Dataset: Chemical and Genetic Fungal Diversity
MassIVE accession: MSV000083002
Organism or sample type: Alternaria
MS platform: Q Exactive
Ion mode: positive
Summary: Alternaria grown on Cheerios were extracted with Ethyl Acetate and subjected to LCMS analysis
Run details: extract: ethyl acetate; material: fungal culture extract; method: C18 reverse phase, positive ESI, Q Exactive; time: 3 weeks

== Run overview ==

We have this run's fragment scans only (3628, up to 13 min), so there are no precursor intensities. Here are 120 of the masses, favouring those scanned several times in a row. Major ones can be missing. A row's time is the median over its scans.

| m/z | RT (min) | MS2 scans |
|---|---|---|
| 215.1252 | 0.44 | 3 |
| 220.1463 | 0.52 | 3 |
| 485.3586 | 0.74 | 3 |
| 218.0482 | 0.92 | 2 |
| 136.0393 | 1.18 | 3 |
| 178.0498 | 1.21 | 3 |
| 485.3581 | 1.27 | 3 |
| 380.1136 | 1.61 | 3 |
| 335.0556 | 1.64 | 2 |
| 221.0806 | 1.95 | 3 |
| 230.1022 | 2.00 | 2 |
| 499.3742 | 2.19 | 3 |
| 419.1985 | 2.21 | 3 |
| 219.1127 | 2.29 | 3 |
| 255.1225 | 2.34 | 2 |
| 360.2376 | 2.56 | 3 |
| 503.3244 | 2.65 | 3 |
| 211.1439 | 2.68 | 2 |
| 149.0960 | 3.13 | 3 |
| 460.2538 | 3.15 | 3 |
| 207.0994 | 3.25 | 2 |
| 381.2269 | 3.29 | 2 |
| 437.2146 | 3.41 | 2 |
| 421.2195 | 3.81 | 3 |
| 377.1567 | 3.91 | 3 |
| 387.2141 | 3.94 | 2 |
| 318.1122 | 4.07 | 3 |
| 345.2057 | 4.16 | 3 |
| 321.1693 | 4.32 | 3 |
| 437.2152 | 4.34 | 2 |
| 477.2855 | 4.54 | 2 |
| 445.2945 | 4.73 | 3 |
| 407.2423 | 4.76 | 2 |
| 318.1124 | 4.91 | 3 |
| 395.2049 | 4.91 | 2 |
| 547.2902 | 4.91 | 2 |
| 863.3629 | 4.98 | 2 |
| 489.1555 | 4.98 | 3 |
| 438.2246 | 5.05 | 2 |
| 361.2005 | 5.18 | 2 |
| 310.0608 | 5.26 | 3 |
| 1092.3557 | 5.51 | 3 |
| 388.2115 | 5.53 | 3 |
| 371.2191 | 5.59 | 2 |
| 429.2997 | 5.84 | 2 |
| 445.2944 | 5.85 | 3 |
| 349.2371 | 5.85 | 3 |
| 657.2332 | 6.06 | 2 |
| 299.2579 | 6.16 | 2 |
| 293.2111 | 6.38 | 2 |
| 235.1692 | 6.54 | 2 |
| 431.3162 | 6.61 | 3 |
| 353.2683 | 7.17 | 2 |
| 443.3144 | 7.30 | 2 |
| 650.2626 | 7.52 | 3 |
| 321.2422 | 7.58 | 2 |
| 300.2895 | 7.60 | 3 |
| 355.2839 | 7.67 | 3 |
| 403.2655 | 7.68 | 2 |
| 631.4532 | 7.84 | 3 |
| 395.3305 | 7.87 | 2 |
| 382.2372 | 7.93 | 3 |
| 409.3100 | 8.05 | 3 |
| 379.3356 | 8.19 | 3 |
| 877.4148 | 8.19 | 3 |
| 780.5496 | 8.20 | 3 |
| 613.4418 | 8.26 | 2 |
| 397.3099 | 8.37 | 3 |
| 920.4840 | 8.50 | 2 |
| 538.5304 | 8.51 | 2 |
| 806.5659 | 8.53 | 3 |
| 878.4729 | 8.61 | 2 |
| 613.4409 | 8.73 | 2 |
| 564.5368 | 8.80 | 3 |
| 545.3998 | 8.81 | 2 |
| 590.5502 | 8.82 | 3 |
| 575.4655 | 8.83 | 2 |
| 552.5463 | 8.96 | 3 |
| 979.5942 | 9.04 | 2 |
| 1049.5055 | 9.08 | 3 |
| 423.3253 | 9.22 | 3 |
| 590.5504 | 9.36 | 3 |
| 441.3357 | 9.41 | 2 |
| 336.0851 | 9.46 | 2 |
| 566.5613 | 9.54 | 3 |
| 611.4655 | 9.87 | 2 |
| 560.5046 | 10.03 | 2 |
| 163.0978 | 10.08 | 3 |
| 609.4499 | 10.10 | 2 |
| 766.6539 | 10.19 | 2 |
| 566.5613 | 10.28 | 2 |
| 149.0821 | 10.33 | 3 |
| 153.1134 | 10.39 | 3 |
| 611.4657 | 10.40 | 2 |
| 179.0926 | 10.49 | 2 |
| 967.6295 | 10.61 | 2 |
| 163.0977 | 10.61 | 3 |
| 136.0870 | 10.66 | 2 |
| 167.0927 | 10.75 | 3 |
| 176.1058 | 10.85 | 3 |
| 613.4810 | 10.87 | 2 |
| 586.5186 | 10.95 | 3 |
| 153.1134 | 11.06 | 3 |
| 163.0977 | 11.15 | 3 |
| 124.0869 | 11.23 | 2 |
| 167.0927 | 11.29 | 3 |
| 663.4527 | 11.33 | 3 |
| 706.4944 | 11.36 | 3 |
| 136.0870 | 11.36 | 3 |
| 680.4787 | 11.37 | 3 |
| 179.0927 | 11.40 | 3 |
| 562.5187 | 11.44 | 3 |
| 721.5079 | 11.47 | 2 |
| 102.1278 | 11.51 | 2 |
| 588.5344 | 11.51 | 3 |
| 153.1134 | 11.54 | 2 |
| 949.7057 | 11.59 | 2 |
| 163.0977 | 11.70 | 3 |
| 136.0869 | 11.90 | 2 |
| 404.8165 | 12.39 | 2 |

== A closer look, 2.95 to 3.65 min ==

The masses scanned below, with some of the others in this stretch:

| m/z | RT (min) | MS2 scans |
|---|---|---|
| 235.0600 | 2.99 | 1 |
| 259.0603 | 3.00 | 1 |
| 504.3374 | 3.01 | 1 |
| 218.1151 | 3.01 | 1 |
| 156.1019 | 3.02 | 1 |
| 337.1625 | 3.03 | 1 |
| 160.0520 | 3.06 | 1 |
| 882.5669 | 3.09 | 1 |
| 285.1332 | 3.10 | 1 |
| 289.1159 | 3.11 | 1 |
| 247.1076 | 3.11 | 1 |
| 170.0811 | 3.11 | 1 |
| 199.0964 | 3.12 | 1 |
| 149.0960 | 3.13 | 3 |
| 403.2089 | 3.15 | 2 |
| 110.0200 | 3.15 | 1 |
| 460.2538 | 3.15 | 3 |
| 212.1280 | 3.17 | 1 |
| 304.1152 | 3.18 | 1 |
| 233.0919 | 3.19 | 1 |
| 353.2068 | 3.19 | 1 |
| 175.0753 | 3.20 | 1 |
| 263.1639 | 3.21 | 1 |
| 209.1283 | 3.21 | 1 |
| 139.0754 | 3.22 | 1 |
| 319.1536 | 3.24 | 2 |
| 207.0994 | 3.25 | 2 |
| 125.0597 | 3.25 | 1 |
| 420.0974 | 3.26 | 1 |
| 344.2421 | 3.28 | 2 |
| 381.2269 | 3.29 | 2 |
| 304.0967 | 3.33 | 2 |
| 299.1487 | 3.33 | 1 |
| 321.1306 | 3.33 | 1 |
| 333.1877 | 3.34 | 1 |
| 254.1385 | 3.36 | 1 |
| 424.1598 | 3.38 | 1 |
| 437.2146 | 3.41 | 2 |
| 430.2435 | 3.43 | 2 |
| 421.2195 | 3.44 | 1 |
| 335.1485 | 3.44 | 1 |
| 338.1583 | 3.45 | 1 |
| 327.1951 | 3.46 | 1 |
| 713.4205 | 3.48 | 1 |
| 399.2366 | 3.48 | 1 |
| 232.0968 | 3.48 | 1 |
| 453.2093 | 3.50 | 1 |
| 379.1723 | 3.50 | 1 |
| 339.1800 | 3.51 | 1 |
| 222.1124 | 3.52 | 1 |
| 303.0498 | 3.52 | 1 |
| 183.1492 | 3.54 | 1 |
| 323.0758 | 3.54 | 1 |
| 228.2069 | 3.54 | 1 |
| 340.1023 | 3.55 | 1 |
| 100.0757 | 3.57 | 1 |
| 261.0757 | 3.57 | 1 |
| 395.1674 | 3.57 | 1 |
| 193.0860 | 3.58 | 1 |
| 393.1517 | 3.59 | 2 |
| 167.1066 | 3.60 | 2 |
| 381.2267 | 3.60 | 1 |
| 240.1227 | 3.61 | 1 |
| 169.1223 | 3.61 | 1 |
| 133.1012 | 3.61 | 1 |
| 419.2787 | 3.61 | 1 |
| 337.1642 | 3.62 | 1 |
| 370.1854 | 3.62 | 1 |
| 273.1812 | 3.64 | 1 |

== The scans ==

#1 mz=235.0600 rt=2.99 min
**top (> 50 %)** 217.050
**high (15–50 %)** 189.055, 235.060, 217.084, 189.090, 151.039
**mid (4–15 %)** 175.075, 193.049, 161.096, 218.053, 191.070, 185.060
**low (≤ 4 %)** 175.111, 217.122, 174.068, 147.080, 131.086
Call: Ion C12H11O5+, likely [M+H]+ of C12H10O5; structure open. (p = 0.79).
Peak assignments: 235.060 precursor | 217.050 C12H9O4+ (H2O lost) | 193.049 C10H9O4+ (C2H2O lost) | 191.070 C11H11O3+ (CO2 lost) | 189.055 C11H9O3+ (CH2O2 lost) | 151.039 C8H7O3+ (C4H4O2 lost)

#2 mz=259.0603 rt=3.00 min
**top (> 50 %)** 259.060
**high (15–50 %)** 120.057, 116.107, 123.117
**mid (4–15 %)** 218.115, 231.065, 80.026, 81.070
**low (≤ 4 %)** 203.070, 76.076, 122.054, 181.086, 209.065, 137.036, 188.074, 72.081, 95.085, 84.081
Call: The ion is C14H11O5+. A better scan would help confirm this.

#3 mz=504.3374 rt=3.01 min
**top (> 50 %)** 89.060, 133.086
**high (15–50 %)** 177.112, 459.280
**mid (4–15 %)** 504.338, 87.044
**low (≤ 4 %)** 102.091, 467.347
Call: Tentatively CCOCCOCCOCCOCCOCCOCCOCCOCCOCCOCCO (C22H46O11, [M+NH4]+). (p = 0.64). Likely class: Organooxygen compounds.
Peak assignments: 504.338 precursor | 459.280 C20H43O11+ (C2H7N lost) | 177.112 C8H17O4+ | 133.086 C6H13O3+ | 89.060 C4H9O2+ | 87.044 C4H7O2+
Possible structures for C22H46O11 [M+NH4]+ (probability): CCOCCOCCOCCOCCOCCOCCOCCOCCOCCOCCO 0.64 | OCCOCCOCCOCCOCCCCOCCOCCOCCOCCOCCO 0.03 | other 0.33

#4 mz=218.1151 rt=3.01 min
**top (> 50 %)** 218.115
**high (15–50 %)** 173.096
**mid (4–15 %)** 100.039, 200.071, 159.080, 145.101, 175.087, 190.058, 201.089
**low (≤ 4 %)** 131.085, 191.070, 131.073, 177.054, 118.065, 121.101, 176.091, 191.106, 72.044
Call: The ion is C11H17NNaO2+. Another ion of the same compound would help confirm this.

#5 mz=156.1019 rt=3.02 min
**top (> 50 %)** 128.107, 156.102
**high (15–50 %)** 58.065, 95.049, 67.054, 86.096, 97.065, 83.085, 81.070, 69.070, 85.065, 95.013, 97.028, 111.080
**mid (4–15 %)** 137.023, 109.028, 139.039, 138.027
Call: Tentatively Bemegride, CCC1(C)CC(=O)NC(=O)C1 or a related isomer (C8H13NO2, [M+H]+). (p = 0.56).
Peak assignments: 156.102 precursor | 128.107 C7H14NO+ (CO lost) | 111.080 C7H11O+ (CH3NO lost) | 97.065 C6H9O+ (C2H5NO lost) | 97.028 C5H5O2+ (C3H9N lost) | 95.049 C6H7O+ (C2H7NO lost) | 86.096 C5H12N+ (C3H2O2 lost) | 85.065 C5H9O+ (C3H5NO lost) | 83.085 C6H11+ (C2H3NO2 lost) | 81.070 C6H9+ (C2H5NO2 lost) | 69.070 C5H9+ (C3H5NO2 lost) | 67.054 C5H7+ (C3H7NO2 lost) | 58.065 C3H8N+ (C5H6O2 lost)
Possible structures for C8H13NO2 [M+H]+ (probability): Bemegride, CCC1(C)CC(=O)NC(=O)C1 0.35 | 3,3-diethylpyrrolidine-2,5-dione, CCC1(CC)CC(=O)NC1=O 0.05 | other 0.60

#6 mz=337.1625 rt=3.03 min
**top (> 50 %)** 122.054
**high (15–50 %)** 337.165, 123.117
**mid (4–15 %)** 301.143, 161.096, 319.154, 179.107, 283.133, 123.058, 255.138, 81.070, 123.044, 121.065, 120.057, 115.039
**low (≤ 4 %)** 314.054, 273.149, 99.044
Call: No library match. No formula scored well. Fragments with one fitting formula: 123.117 C9H15+, 123.044 C7H7O2+, 81.070 C6H9+.

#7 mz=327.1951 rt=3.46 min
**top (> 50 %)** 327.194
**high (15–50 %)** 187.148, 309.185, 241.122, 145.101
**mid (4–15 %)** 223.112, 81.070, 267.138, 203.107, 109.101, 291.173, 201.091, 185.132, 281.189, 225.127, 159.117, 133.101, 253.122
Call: The ion is C21H27O3+. (p = 1.00). Likely class: Prenol lipids.
Peak assignments: 327.194 precursor | 309.185 C21H25O2+ (H2O lost) | 291.173 C21H23O+ (2 H2O lost) | 281.189 C20H25O+ (CH2O2 lost) | 267.138 C18H19O2+ (C3H8O lost) | 253.122 C17H17O2+ (C4H10O lost) | 241.122 C16H17O2+ (C5H10O lost) | 225.127 C16H17O+ | 223.112 C16H15O+ | 203.107 C13H15O2+ | 201.091 C13H13O2+ | 187.148 C14H19+ | 185.132 C14H17+ | 159.117 C12H15+ | 145.101 C11H13+ | 133.101 C10H13+ | 109.101 C8H13+ | 81.070 C6H9+

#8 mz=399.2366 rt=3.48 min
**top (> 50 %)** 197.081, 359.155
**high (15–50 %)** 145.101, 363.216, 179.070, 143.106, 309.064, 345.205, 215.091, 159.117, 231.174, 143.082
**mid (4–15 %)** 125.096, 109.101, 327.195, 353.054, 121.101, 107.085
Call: Ion C21H35O7+, likely [M+H]+ of C21H34O7; structure open. (p = 0.94).
Peak assignments: 363.216 C21H31O5+ (2 H2O lost) | 345.205 C21H29O4+ (3 H2O lost) | 327.195 C21H27O3+ | 231.174 C16H23O+ | 215.091 C10H15O5+ | 197.081 C10H13O4+ | 179.070 C10H11O3+ | 159.117 C12H15+ | 145.101 C11H13+ | 143.106 C8H15O2+ | 125.096 C8H13O+ | 109.101 C8H13+ | 107.085 C8H11+

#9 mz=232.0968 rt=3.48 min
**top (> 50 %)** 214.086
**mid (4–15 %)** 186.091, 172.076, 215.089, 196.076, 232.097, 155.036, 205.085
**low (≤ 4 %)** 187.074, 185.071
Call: Ion C13H14NO3+, likely [M+H]+ of C13H13NO3; structure open. (p = 0.82).
Peak assignments: 232.097 precursor | 214.086 C13H12NO2+ (H2O lost) | 205.085 C12H13O3+ (HCN lost) | 196.076 C13H10NO+ (2 H2O lost) | 186.091 C12H12NO+ (CH2O2 lost) | 172.076 C11H10NO+ (C2H4O2 lost)

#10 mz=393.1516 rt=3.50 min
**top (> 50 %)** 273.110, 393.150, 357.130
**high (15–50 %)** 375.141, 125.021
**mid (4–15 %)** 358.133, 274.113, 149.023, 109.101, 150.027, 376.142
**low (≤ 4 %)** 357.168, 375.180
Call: Ion C18H26NaO8+, likely [M+Na]+ of C18H26O8; structure open. (p = 0.99).
Peak assignments: 393.150 precursor | 375.141 C18H24NaO7+ (H2O lost) | 273.110 C14H18NaO4+ | 149.023 C8H5O3+ | 125.021 C4H6NaO3+ | 109.101 C8H13+

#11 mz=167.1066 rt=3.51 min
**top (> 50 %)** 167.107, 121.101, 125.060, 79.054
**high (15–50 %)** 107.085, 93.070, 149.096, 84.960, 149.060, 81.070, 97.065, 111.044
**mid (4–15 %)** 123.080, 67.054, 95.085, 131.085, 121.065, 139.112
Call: The ion is C10H15O2+. (p = 1.00).
Peak assignments: 167.107 precursor | 149.096 C10H13O+ (H2O lost) | 139.112 C9H15O+ (CO lost) | 131.085 C10H11+ (2 H2O lost) | 125.060 C7H9O2+ (C3H6 lost) | 123.080 C8H11O+ (C2H4O lost) | 121.065 C8H9O+ (C2H6O lost) | 111.044 C6H7O2+ (C4H8 lost) | 107.085 C8H11+ (C2H4O2 lost) | 97.065 C6H9O+ (C4H6O lost) | 95.085 C7H11+ (C3H4O2 lost) | 93.070 C7H9+ (C3H6O2 lost) | 81.070 C6H9+ (C4H6O2 lost) | 79.054 C6H7+ (C4H8O2 lost) | 67.054 C5H7+

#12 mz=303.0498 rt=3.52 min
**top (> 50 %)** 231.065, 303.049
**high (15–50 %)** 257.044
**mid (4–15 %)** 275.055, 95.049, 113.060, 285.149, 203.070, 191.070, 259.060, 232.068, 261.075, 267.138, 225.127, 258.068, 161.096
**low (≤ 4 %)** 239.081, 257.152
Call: The ion is C15H11O7+. (p = 1.00).
Peak assignments: 303.049 precursor | 275.055 C14H11O6+ (CO lost) | 259.060 C14H11O5+ (CO2 lost) | 257.044 C14H9O5+ (CH2O2 lost) | 231.065 C13H11O4+ (C2O3 lost) | 203.070 C12H11O3+ (C3O4 lost)

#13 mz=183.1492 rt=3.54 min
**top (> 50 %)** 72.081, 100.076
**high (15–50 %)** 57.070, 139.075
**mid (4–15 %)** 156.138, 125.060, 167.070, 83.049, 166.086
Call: The ion is C10H19N2O+. (p = 1.00).
Peak assignments: 156.138 C9H18NO+ (HCN lost) | 100.076 C5H10NO+ (C5H9N lost) | 83.049 C5H7O+ | 72.081 C4H10N+ | 57.070 C4H9+

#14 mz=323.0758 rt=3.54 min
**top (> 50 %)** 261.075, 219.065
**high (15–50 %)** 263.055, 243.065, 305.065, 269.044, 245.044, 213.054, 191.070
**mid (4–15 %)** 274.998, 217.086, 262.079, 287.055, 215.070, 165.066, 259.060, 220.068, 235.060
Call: Ion C15H15O8+, likely [M+H]+ of C15H14O8; structure open. (p = 0.99).
Peak assignments: 305.065 C15H13O7+ (H2O lost) | 287.055 C15H11O6+ (2 H2O lost) | 269.044 C15H9O5+ (3 H2O lost) | 263.055 C13H11O6+ (C2H4O2 lost) | 261.075 C14H13O5+ (CH2O3 lost) | 259.060 C14H11O5+ (CH2O2 + H2O lost) | 245.044 C13H9O5+ (C2H6O3 lost) | 243.065 C14H11O4+ (CH4O4 lost) | 235.060 C12H11O5+ (C3H4O3 lost) | 219.065 C12H11O4+ | 217.086 C13H13O3+ | 215.070 C13H11O3+ | 213.054 C13H9O3+ | 191.070 C11H11O3+
Possible structures for C15H14O8 [M+H]+ (probability): COc1cc(O)c(C(=O)O)c(C2=CC(=O)OC2(C)CC(=O)O)c1 0.32 | COc1cc(O)c2c(c1)C1(CC(=O)O)OC(=O)CC1(C)OC2=O 0.08 | COc1cc(O)c2c(c1)C(=CC(=O)O)C(C)(CC(=O)O)OC2=O 0.06 | other 0.54

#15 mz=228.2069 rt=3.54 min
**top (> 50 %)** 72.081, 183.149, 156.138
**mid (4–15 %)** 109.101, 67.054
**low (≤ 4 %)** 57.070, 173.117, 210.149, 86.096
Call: The ion is C12H26N3O+. (p = 0.92).
Peak assignments: 183.149 C10H19N2O+ (C2H7N lost) | 156.138 C9H18NO+ (C3H8N2 lost) | 109.101 C8H13+ | 72.081 C4H10N+ | 67.054 C5H7+

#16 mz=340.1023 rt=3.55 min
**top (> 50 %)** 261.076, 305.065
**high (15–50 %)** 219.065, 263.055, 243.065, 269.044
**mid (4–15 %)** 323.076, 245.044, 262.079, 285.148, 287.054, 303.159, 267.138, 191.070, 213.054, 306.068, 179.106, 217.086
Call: Elutes with scan 14, and the two masses fit one molecule, C15H14O8, as [M+H]+ there and [M+NH4]+ here. So this ion is probably C15H18NO8+.
Peak assignments: 323.076 C15H15O8+ (NH3 lost) | 305.065 C15H13O7+ (H2O + NH3 lost) | 287.054 C15H11O6+ (2 H2O + NH3 lost) | 269.044 C15H9O5+ | 263.055 C13H11O6+ (C2H7NO2 lost) | 261.076 C14H13O5+ (CH5NO3 lost) | 245.044 C13H9O5+ | 243.065 C14H11O4+ | 219.065 C12H11O4+ | 217.086 C13H13O3+ | 213.054 C13H9O3+ | 191.070 C11H11O3+ | 179.106 C11H15O2+

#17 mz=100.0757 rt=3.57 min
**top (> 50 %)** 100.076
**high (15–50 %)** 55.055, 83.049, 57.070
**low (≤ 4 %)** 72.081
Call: The ion is C5H10NO+. (p = 1.00).
Peak assignments: 100.076 precursor | 83.049 C5H7O+ (NH3 lost) | 72.081 C4H10N+ (CO lost) | 57.070 C4H9+ (HNCO lost) | 55.055 C4H7+ (CH3NO lost)

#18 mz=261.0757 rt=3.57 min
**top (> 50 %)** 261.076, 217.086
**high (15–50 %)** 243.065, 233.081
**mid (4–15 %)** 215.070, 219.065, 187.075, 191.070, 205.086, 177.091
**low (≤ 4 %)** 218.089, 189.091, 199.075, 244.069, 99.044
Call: The ion is C14H13O5+. (p = 1.00).
Peak assignments: 261.076 precursor | 243.065 C14H11O4+ (H2O lost) | 233.081 C13H13O4+ (CO lost) | 219.065 C12H11O4+ (C2H2O lost) | 217.086 C13H13O3+ (CO2 lost) | 215.070 C13H11O3+ (CH2O2 lost) | 205.086 C12H13O3+ (C2O2 lost) | 199.075 C13H11O2+ (CH2O3 lost) | 191.070 C11H11O3+ (C3H2O2 lost) | 189.091 C12H13O2+ (C2O3 lost) | 187.075 C12H11O2+ (C2H2O3 lost) | 177.091 C11H13O2+ (C3O3 lost)

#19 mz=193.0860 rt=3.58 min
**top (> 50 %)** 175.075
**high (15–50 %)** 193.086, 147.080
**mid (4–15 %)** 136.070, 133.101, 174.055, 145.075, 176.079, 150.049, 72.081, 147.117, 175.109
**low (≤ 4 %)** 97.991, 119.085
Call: Ion C11H13O3+, likely [M+H]+ of C11H12O3; structure open. (p = 0.93).
Peak assignments: 193.086 precursor | 175.075 C11H11O2+ (H2O lost) | 147.080 C10H11O+ (CH2O2 lost)

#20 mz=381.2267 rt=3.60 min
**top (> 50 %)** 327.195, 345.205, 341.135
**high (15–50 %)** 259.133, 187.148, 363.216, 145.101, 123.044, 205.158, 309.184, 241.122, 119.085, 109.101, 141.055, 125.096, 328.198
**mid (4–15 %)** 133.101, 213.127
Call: Ion C21H33O6+, likely [M+H]+ of C21H32O6; structure open. (p = 0.93).
Peak assignments: 363.216 C21H31O5+ (H2O lost) | 345.205 C21H29O4+ (2 H2O lost) | 327.195 C21H27O3+ (3 H2O lost) | 309.184 C21H25O2+ | 205.158 C14H21O+ | 187.148 C14H19+ | 145.101 C11H13+ | 141.055 C7H9O3+ | 133.101 C10H13+ | 125.096 C8H13O+ | 123.044 C7H7O2+ | 119.085 C9H11+ | 109.101 C8H13+

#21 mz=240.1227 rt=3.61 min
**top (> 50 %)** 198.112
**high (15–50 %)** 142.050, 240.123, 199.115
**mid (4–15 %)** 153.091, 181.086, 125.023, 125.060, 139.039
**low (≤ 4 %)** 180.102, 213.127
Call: Ion C12H18NO4+, likely [M+H]+ of C12H17NO4; structure open. (p = 0.91).
Peak assignments: 240.123 precursor | 198.112 C10H16NO3+ (C2H2O lost) | 181.086 C10H13O3+ (C2H5NO lost) | 153.091 C9H13O2+ (C3H5NO2 lost) | 142.050 C6H8NO3+ (C6H10O lost) | 139.039 C7H7O3+ | 125.060 C7H9O2+ | 125.023 C6H5O3+
Possible structures for C12H17NO4 [M+H]+ (probability): Dihydroisoflavipucine, Cc1cc2c(c(=O)[nH]1)OC(C(O)CC(C)C)O2 0.11 | other 0.89

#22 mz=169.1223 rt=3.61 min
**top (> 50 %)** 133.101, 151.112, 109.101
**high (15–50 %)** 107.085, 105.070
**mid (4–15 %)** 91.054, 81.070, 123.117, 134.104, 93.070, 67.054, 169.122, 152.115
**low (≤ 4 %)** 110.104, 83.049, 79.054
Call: The ion is C10H17O2+. (p = 1.00). Likely class: Lactones.
Peak assignments: 169.122 precursor | 151.112 C10H15O+ (H2O lost) | 133.101 C10H13+ (2 H2O lost) | 123.117 C9H15+ (CH2O2 lost) | 109.101 C8H13+ (C2H4O2 lost) | 107.085 C8H11+ (C2H6O2 lost) | 105.070 C8H9+ | 93.070 C7H9+ (C3H8O2 lost) | 91.054 C7H7+ | 81.070 C6H9+ (C4H8O2 lost) | 67.054 C5H7+

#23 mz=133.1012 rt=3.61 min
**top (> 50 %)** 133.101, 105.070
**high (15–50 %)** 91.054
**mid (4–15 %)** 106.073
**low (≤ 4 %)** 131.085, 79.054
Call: The ion is C10H13+. (p = 1.00).
Peak assignments: 133.101 precursor | 105.070 C8H9+ (C2H4 lost) | 91.054 C7H7+ (C3H6 lost)

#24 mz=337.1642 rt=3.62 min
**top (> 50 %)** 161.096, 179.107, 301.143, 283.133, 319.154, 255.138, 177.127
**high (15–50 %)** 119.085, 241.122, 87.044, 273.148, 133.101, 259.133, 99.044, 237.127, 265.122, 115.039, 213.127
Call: Ion C18H25O6+, likely [M+H]+ of C18H24O6; structure open. (p = 0.80).
Peak assignments: 319.154 C18H23O5+ (H2O lost) | 301.143 C18H21O4+ (2 H2O lost) | 283.133 C18H19O3+ (3 H2O lost) | 273.148 C17H21O3+ (CH2O2 + H2O lost) | 265.122 C18H17O2+ | 259.133 C16H19O3+ (C2H6O3 lost) | 255.138 C17H19O2+ | 241.122 C16H17O2+ | 237.127 C17H17O+ | 213.127 C15H17O+ | 179.107 C11H15O2+ | 177.127 C12H17O+ | 161.096 C11H13O+ | 133.101 C10H13+ | 119.085 C9H11+ | 115.039 C5H7O3+ | 99.044 C5H7O2+ | 87.044 C4H7O2+

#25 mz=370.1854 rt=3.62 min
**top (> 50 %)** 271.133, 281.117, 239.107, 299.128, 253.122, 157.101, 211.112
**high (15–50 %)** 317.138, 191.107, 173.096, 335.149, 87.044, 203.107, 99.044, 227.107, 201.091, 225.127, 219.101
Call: Ion C18H28NO7+, likely [M+NH4]+ of C18H24O7; structure open. (p = 0.98).
Peak assignments: 335.149 C18H23O6+ (H2O + NH3 lost) | 317.138 C18H21O5+ (2 H2O + NH3 lost) | 299.128 C18H19O4+ | 281.117 C18H17O3+ | 271.133 C17H19O3+ | 253.122 C17H17O2+ | 239.107 C16H15O2+ | 227.107 C15H15O2+ | 225.127 C16H17O+ | 219.101 C13H15O3+ | 211.112 C15H15O+ | 203.107 C13H15O2+ | 201.091 C13H13O2+ | 191.107 C12H15O2+ | 173.096 C12H13O+ | 157.101 C12H13+ | 99.044 C5H7O2+ | 87.044 C4H7O2+

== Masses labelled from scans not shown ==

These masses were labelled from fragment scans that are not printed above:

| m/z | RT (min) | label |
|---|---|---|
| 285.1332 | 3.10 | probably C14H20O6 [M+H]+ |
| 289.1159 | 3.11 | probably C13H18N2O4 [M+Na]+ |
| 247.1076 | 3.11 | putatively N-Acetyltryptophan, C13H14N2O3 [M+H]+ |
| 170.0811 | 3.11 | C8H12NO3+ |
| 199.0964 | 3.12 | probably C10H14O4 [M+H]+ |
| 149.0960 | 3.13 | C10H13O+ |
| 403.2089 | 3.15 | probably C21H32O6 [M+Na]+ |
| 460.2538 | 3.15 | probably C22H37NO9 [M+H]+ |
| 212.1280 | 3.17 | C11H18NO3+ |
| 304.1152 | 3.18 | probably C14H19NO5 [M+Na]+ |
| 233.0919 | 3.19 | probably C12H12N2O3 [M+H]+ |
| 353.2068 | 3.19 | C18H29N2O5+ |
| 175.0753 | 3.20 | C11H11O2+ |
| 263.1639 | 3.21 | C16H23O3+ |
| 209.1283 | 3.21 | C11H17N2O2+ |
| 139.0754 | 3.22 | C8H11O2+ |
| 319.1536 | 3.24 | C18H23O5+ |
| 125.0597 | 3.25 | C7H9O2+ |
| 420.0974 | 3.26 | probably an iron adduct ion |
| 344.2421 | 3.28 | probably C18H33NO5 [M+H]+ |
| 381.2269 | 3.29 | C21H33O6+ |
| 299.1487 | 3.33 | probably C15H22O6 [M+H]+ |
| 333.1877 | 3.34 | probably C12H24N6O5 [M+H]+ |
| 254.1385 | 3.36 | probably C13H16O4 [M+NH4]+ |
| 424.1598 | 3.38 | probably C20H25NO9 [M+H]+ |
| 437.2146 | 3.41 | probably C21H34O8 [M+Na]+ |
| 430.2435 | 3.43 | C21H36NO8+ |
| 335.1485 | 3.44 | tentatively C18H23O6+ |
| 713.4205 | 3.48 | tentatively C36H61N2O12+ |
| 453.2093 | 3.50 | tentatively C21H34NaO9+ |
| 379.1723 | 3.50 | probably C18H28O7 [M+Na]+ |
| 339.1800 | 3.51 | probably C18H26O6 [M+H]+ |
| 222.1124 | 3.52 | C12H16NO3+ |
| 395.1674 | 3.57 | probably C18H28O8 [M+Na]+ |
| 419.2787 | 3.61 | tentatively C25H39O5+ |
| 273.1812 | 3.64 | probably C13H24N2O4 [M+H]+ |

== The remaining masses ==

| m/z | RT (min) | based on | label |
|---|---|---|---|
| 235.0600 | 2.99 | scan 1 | probably C12H10O5 [M+H]+ |
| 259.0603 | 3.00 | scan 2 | probably C14H11O5+ |
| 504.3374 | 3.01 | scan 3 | tentatively CCOCCOCCOCCOCCOCCOCCOCCOCCOCCOCCO, C22H46O11 [M+NH4]+, usually a lab contaminant |
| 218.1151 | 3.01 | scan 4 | probably C11H17NNaO2+ |
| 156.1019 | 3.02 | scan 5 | tentatively Bemegride or an isomer, C8H13NO2 [M+H]+ |
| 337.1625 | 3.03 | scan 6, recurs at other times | unassigned (perhaps background, or a peak's tail) |
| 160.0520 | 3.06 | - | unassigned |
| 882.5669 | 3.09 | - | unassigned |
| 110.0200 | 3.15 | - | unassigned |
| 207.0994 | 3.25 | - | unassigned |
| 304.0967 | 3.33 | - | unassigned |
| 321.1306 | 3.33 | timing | probably [M+Na]+ of the molecule that gives 299.1487 (C15H22O6) |
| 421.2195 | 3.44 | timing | probably [M+Na]+ of the molecule that gives 399.2366 (C21H34O7) |
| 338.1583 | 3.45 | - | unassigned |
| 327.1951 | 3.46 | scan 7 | C21H27O3+ |
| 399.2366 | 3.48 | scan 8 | probably C21H34O7 [M+H]+ |
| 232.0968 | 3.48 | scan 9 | probably C13H13NO3 [M+H]+ |
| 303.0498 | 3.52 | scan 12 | C15H11O7+ |
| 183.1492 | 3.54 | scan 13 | C10H19N2O+ |
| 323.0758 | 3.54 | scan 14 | probably C15H14O8 [M+H]+ |
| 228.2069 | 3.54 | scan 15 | C12H26N3O+ |
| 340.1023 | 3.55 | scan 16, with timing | probably [M+NH4]+ of the molecule that gives 323.0758 (C15H14O8) |
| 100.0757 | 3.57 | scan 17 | C5H10NO+ |
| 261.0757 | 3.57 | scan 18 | C14H13O5+ |
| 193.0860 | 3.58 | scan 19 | probably C11H12O3 [M+H]+ |
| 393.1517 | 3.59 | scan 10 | probably C18H26O8 [M+Na]+ |
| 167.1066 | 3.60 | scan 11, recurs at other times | C10H15O2+ (perhaps background, or a peak's tail) |
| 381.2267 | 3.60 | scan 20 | probably C21H32O6 [M+H]+ |
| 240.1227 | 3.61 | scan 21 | probably C12H17NO4 [M+H]+ |
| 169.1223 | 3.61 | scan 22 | C10H17O2+ |
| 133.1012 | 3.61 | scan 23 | C10H13+ |
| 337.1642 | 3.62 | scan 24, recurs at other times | probably C18H24O6 [M+H]+ (perhaps background, or a peak's tail) |
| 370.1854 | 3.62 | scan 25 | probably C18H24O7 [M+NH4]+ |

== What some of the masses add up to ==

- At 3.33 min, 2 masses probably come from one molecule, C15H22O6: 299.1487 [M+H]+ and 321.1306 [M+Na]+.
- At 3.48 min, 2 masses probably come from one molecule, C21H34O7: 399.2366 [M+H]+ and 421.2195 [M+Na]+.
- At 3.54 min, 2 masses probably come from one molecule, C15H14O8: 323.0758 [M+H]+ and 340.1023 [M+NH4]+.